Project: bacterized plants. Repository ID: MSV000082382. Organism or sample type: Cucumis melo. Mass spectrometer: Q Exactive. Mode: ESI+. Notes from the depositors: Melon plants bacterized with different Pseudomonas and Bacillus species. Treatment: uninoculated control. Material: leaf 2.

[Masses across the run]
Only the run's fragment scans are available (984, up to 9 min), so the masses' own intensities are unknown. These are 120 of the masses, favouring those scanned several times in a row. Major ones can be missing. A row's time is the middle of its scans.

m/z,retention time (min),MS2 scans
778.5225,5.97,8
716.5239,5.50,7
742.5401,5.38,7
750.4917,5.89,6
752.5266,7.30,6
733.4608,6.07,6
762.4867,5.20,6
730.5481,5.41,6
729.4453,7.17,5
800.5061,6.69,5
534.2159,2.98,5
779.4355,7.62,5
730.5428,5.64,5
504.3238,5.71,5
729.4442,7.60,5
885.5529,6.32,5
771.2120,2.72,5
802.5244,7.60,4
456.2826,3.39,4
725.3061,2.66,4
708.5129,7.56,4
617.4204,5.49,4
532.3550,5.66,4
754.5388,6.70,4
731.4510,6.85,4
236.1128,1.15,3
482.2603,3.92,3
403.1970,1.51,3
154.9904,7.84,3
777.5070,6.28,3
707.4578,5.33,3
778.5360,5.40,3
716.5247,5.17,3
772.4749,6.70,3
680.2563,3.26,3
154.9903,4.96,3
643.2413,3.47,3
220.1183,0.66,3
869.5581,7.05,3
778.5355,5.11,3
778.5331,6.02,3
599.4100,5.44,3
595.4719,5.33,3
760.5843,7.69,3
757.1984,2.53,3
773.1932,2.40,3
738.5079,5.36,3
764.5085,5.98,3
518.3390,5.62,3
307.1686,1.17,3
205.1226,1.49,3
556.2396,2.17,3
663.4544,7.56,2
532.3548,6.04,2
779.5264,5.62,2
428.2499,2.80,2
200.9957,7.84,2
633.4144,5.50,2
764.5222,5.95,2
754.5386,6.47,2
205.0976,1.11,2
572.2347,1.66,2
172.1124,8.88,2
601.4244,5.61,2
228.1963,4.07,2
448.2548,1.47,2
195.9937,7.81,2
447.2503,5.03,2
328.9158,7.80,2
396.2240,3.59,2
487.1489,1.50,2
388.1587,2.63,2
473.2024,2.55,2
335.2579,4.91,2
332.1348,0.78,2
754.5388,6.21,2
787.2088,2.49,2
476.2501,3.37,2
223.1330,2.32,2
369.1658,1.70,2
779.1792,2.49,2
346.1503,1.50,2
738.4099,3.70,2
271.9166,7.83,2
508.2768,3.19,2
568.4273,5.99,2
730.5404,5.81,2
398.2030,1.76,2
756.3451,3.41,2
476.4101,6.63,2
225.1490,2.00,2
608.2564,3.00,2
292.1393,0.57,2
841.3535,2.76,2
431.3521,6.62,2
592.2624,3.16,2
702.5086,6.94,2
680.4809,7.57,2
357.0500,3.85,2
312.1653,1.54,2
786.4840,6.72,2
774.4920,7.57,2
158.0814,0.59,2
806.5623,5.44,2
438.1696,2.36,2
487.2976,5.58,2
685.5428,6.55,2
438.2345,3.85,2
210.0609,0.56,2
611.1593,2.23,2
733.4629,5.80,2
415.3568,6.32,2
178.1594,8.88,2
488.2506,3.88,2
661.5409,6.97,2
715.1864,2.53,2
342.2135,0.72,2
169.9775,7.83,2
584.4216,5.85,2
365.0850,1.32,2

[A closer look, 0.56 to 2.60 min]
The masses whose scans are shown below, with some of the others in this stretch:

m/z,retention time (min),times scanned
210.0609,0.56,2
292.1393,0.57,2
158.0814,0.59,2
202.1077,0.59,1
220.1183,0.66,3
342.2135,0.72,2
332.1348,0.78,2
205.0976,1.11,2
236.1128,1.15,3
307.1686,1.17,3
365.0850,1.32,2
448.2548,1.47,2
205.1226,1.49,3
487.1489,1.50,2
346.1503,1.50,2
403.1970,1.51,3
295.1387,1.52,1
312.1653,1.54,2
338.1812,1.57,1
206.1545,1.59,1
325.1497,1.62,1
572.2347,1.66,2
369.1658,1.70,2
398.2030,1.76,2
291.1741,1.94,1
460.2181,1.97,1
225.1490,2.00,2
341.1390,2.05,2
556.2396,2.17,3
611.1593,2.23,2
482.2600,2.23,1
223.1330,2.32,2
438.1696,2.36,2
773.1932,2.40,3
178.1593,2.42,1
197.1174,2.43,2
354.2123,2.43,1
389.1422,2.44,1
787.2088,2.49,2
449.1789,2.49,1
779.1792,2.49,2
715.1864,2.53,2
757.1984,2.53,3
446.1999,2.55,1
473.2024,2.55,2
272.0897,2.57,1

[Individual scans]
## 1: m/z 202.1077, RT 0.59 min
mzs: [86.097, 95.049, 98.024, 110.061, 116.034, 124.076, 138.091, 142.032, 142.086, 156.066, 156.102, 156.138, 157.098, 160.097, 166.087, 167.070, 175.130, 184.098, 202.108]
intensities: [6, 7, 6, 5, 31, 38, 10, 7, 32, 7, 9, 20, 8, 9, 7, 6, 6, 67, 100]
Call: Composition C9H16NO4+; not identified further. Confidence 1.00.
Annotated peaks: 86.097: C5H12N+ | 95.049: C6H7O+ | 98.024: C4H4NO2+ | 110.061: C6H8NO+ (loss of C3H8O3) | 116.034: C4H6NO3+ (loss of C5H10O) | 124.076: C7H10NO+ (loss of C2H6O3) | 138.091: C8H12NO+ (loss of CH2O2 + H2O) | 142.086: C7H12NO2+ (loss of C2H4O2) | 156.066: C7H10NO3+ (loss of C2H6O) | 156.102: C8H14NO2+ (loss of CH2O2) | 160.097: C7H14NO3+ (loss of C2H2O) | 166.087: C9H12NO2+ (loss of 2 H2O) | 167.070: C9H11O3+ (loss of H2O + NH3) | 184.098: C9H14NO3+ (loss of H2O) | 202.108: C9H16NO4+ (precursor)

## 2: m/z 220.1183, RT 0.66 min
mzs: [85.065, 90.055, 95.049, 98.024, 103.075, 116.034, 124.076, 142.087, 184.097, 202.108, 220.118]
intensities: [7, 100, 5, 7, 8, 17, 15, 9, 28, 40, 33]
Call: Putatively pantothenic acid (C9H17NO5, [M+H]+): CC(C)(CO)C(O)C(=O)NCCC(=O)O.
Annotated peaks: 85.065: C5H9O+ | 90.055: C3H8NO2+ | 95.049: C6H7O+ | 98.024: C4H4NO2+ | 103.075: C5H11O2+ from *C(O)C(C)(C)CO | 116.034: C4H6NO3+ from *C(=O)NCCC(=O)O | 124.076: C7H10NO+ | 142.087: C7H12NO2+ (loss of C2H6O3) | 184.097: C9H14NO3+ (loss of 2 H2O) | 202.108: C9H16NO4+ (loss of H2O) | 220.118: C9H18NO5+ (precursor)

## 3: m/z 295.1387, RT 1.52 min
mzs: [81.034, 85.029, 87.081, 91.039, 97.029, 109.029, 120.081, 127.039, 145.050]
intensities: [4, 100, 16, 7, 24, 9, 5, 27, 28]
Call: Ion C12H23O8+, likely [M+H]+ of C12H22O8; structure open. Confidence 0.99.
Annotated peaks: 81.034: C5H5O+ | 85.029: C4H5O2+ | 87.081: C5H11O+ | 91.039: C3H7O3+ | 97.029: C5H5O2+ | 109.029: C6H5O2+ | 127.039: C6H7O3+ | 145.050: C6H9O4+

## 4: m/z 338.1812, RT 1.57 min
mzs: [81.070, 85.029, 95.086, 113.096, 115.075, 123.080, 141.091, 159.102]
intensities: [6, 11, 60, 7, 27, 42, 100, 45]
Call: Ion C14H28NO8+, likely [M+NH4]+ of C14H24O8; structure open. Confidence 0.98.
Annotated peaks: 81.070: C6H9+ | 85.029: C4H5O2+ | 95.086: C7H11+ | 113.096: C7H13O+ | 115.075: C6H11O2+ | 123.080: C8H11O+ | 141.091: C8H13O2+ | 159.102: C8H15O3+

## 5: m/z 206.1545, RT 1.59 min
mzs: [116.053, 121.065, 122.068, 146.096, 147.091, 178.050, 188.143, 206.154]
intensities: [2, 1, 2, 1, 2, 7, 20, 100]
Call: Ion C13H20NO+, likely [M+H]+ of C13H19NO; structure open. Confidence 0.92.
Annotated peaks: 121.065: C8H9O+ (loss of C5H11N) | 146.096: C10H12N+ (loss of C3H8O) | 188.143: C13H18N+ (loss of H2O) | 206.154: C13H20NO+ (precursor)

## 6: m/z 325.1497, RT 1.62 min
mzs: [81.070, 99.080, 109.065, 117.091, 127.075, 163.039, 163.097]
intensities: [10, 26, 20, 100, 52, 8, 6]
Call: Ion C13H25O9+, likely [M+H]+ of C13H24O9; structure open. Confidence 0.93.
Annotated peaks: 81.070: C6H9+ | 99.080: C6H11O+ | 109.065: C7H9O+ | 117.091: C6H13O2+ | 127.075: C7H11O2+ | 163.039: C9H7O3+ | 163.097: C7H15O4+

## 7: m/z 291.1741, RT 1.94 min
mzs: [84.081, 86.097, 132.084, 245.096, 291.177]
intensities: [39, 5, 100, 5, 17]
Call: Ion C13H27N2O3S+, likely [M+H]+ of C13H26N2O3S; structure open. Confidence 1.00. Class: Carboxylic acids and derivatives.
Annotated peaks: 84.081: C5H10N+ | 86.097: C5H12N+ | 132.084: C6H14NS+ | 291.177: C13H27N2O3S+ (precursor)

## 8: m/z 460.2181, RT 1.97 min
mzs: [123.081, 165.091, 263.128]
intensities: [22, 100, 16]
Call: Tentative composition C21H34NO10+. Confidence 0.66.
Annotated peaks: 123.081: C8H11O+ | 165.091: C10H13O2+ | 263.128: C15H19O4+

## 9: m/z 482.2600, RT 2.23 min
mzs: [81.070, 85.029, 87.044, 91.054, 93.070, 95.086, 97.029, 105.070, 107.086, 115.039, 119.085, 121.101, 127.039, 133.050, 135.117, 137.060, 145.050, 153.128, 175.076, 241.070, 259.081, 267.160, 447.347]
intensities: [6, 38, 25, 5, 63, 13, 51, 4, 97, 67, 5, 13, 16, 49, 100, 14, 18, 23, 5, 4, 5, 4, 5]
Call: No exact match. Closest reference: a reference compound, CC(O)C=CC1C(C)CC(OC2OC(COC3OCC(O)(CO)C3O)C(O)C(O)C2O)CC1(C)C ([M+NH4]+ 524.3065), shifted by -42.0470 (-C3H6). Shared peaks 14, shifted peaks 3. So [M+NH4]+ of C21H36O11. Treat the relationship as a lead only.
Annotated peaks: 81.070: C6H9+ | 85.029: C4H5O2+ | 87.044: C4H7O2+ | 93.070: C7H9+ | 95.086: C7H11+ | 97.029: C5H5O2+ | 107.086: C8H11+ | 115.039: C5H7O3+ | 121.101: C9H13+ | 127.039: C6H7O3+ | 133.050: C5H9O4+ | 135.117: C10H15+ | 145.050: C6H9O4+ | 153.128: C10H17O+ | 241.070: C11H13O6+ | 259.081: C11H15O7+

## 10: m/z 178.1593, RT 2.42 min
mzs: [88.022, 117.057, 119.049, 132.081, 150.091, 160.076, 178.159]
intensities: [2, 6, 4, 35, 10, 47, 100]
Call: Tentative composition C12H20N+. This spectrum alone may not be enough to confirm it.

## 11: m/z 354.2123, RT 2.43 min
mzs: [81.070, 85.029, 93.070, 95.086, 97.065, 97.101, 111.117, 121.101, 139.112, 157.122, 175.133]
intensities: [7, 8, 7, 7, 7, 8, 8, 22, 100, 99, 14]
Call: Ion C15H32NO8+, likely [M+NH4]+ of C15H28O8; structure open. Confidence 0.98.
Annotated peaks: 81.070: C6H9+ | 85.029: C4H5O2+ | 93.070: C7H9+ | 95.086: C7H11+ | 97.065: C6H9O+ | 97.101: C7H13+ | 111.117: C8H15+ | 121.101: C9H13+ | 139.112: C9H15O+ | 157.122: C9H17O2+ | 175.133: C9H19O3+

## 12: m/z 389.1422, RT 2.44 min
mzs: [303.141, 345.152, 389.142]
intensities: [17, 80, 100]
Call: Ion C15H26NaO10+, likely [M+Na]+ of C15H26O10; structure open. Confidence 0.99. Class: Fatty Acyls.
Annotated peaks: 303.141: C12H24NaO7+ (loss of C3H2O3) | 345.152: C14H26NaO8+ (loss of CO2) | 389.142: C15H26NaO10+ (precursor)

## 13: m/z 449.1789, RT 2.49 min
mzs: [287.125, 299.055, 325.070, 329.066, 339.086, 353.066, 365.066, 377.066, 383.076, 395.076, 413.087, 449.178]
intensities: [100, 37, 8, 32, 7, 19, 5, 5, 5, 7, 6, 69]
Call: Ion C21H30NaO9+, likely [M+Na]+ of C21H30O9; structure open. Confidence 0.80.
Annotated peaks: 287.125: C15H20NaO4+ | 449.178: C21H30NaO9+ (precursor)

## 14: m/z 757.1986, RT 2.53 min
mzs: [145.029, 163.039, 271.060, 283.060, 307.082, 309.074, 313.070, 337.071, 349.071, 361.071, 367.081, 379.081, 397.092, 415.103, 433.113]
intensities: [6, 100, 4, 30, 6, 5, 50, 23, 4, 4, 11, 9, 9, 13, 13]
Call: [M+H]+ of C36H36O18; a weak lead is O=C(C=Cc1ccc(O)c(O)c1)OCC1OC(OC2C(c3c(O)cc4oc(-c5ccc(O)cc5)cc(=O)c4c3O)OC(CO)C(O)C2O)C(O)C(O)C1O or something close to it. Confidence 0.53. Class: Flavonoids.
Structure candidates for C36H36O18 [M+H]+, most likely first: O=C(C=Cc1ccc(O)c(O)c1)OCC1OC(OC2C(c3c(O)cc4oc(-c5ccc(O)cc5)cc(=O)c4c3O)OC(CO)C(O)C2O)C(O)C(O)C1O (23%) | Isovitexin 7-O-(6'''-caffeoyl)-glucopyranoside, O=C(C=Cc1ccc(O)c(O)c1)OCC1OC(Oc2cc3oc(-c4ccc(O)cc4)cc(=O)c3c(O)c2C2OC(CO)C(O)C(O)C2O)C(O)C(O)C1O (8%) | something else (69%)
Annotated peaks: 145.029: C9H5O2+ | 163.039: C9H7O3+ | 271.060: C15H11O5+ | 283.060: C16H11O5+ | 307.082: C15H15O7+ | 313.070: C17H13O6+ | 337.071: C19H13O6+ | 349.071: C20H13O6+ | 361.071: C21H13O6+ | 367.081: C20H15O7+ | 379.081: C21H15O7+ | 397.092: C21H17O8+ | 415.103: C21H19O9+ | 433.113: C21H21O10+

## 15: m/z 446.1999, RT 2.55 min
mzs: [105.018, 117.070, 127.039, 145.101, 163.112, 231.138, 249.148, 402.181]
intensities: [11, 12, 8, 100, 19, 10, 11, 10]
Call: Tentative composition C20H32NO10+. Confidence 0.64.
Annotated peaks: 105.018: C3H5O4+ | 117.070: C9H9+ | 127.039: C6H7O3+ | 145.101: C11H13+ | 163.112: C11H15O+ | 231.138: C15H19O2+ | 249.148: C15H21O3+

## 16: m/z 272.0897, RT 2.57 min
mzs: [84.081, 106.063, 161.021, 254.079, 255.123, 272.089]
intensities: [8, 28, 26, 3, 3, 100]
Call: Ion C13H15NNaO4+, likely [M+Na]+ of C13H15NO4; structure open. Confidence 0.78.
Structure candidates for C13H15NO4 [M+Na]+, most likely first: 1-(3-hydroxybenzoyl)piperidine-2-carboxylic acid, O=C(O)C1CCCCN1C(=O)c1cccc(O)c1 (17%) | something else (83%)
Annotated peaks: 84.081: C5H10N+ | 106.063: C5H9NNa+ | 161.021: C7H6NaO3+ | 254.079: C13H13NNaO3+ (loss of H2O) | 272.089: C13H15NNaO4+ (precursor)

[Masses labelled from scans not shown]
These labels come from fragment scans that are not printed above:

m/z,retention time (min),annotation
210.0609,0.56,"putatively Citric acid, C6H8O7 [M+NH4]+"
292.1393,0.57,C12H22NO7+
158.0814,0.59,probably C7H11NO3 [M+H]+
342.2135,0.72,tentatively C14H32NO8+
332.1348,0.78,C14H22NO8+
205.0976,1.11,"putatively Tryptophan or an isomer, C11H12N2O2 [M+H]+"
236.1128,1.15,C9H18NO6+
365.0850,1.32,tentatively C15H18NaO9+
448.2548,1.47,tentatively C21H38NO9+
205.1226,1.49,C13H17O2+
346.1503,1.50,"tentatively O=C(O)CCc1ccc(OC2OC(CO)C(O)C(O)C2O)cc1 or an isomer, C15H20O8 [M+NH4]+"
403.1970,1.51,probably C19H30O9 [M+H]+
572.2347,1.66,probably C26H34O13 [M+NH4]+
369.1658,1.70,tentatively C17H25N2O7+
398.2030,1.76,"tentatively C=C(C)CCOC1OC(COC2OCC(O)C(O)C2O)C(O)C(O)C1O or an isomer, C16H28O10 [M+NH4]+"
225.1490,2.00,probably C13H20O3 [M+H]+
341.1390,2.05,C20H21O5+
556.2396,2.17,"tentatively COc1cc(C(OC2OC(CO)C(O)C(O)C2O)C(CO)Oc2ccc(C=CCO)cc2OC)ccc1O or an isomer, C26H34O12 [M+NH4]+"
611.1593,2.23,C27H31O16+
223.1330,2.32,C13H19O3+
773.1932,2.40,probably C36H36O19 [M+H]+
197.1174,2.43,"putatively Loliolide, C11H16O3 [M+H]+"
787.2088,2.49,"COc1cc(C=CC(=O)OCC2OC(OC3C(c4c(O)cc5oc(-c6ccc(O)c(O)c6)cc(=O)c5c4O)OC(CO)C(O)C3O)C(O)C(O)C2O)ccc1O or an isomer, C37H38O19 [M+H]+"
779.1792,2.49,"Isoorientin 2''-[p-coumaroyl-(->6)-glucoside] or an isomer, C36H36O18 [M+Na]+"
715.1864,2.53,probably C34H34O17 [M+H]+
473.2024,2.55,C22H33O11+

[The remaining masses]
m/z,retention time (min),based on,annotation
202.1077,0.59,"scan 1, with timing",probably [M+H-H2O]+ of the molecule that gives 220.1183 (putatively pantothenic acid)
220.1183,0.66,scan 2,"putatively pantothenic acid, C9H17NO5 [M+H]+"
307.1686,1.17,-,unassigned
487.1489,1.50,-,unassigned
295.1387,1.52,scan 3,probably C12H22O8 [M+H]+
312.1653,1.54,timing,probably [M+NH4]+ of the molecule that gives 295.1387 (C12H22O8)
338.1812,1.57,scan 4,probably C14H24O8 [M+NH4]+
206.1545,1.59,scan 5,probably C13H19NO [M+H]+
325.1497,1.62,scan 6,probably C13H24O9 [M+H]+
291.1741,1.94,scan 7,probably C13H26N2O3S [M+H]+
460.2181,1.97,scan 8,tentatively C21H34NO10+
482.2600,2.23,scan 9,probably C21H36O11 [M+NH4]+
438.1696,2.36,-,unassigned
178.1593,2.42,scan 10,tentatively C12H20N+
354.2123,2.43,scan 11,probably C15H28O8 [M+NH4]+
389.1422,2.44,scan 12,probably C15H26O10 [M+Na]+
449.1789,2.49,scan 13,probably C21H30O9 [M+Na]+
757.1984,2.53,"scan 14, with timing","tentatively O=C(C=Cc1ccc(O)c(O)c1)OCC1OC(OC2C(c3c(O)cc4oc(-c5ccc(O)cc5)cc(=O)c4c3O)OC(CO)C(O)C2O)C(O)C(O)C1O or an isomer, C36H36O18 [M+H]+, though it may just be [M+H]+ of the molecule that gives 779.1792 (C36H36O18)"
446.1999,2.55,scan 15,tentatively C20H32NO10+
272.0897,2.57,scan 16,probably C13H15NO4 [M+Na]+

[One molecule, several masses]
- At 0.66 min, 2 masses probably come from one molecule, putatively pantothenic acid (C9H17NO5): 220.1183 [M+H]+ and 202.1077 [M+H-H2O]+.
- At 1.52 min, 2 masses probably come from one molecule, C12H22O8: 295.1387 [M+H]+ and 312.1653 [M+NH4]+.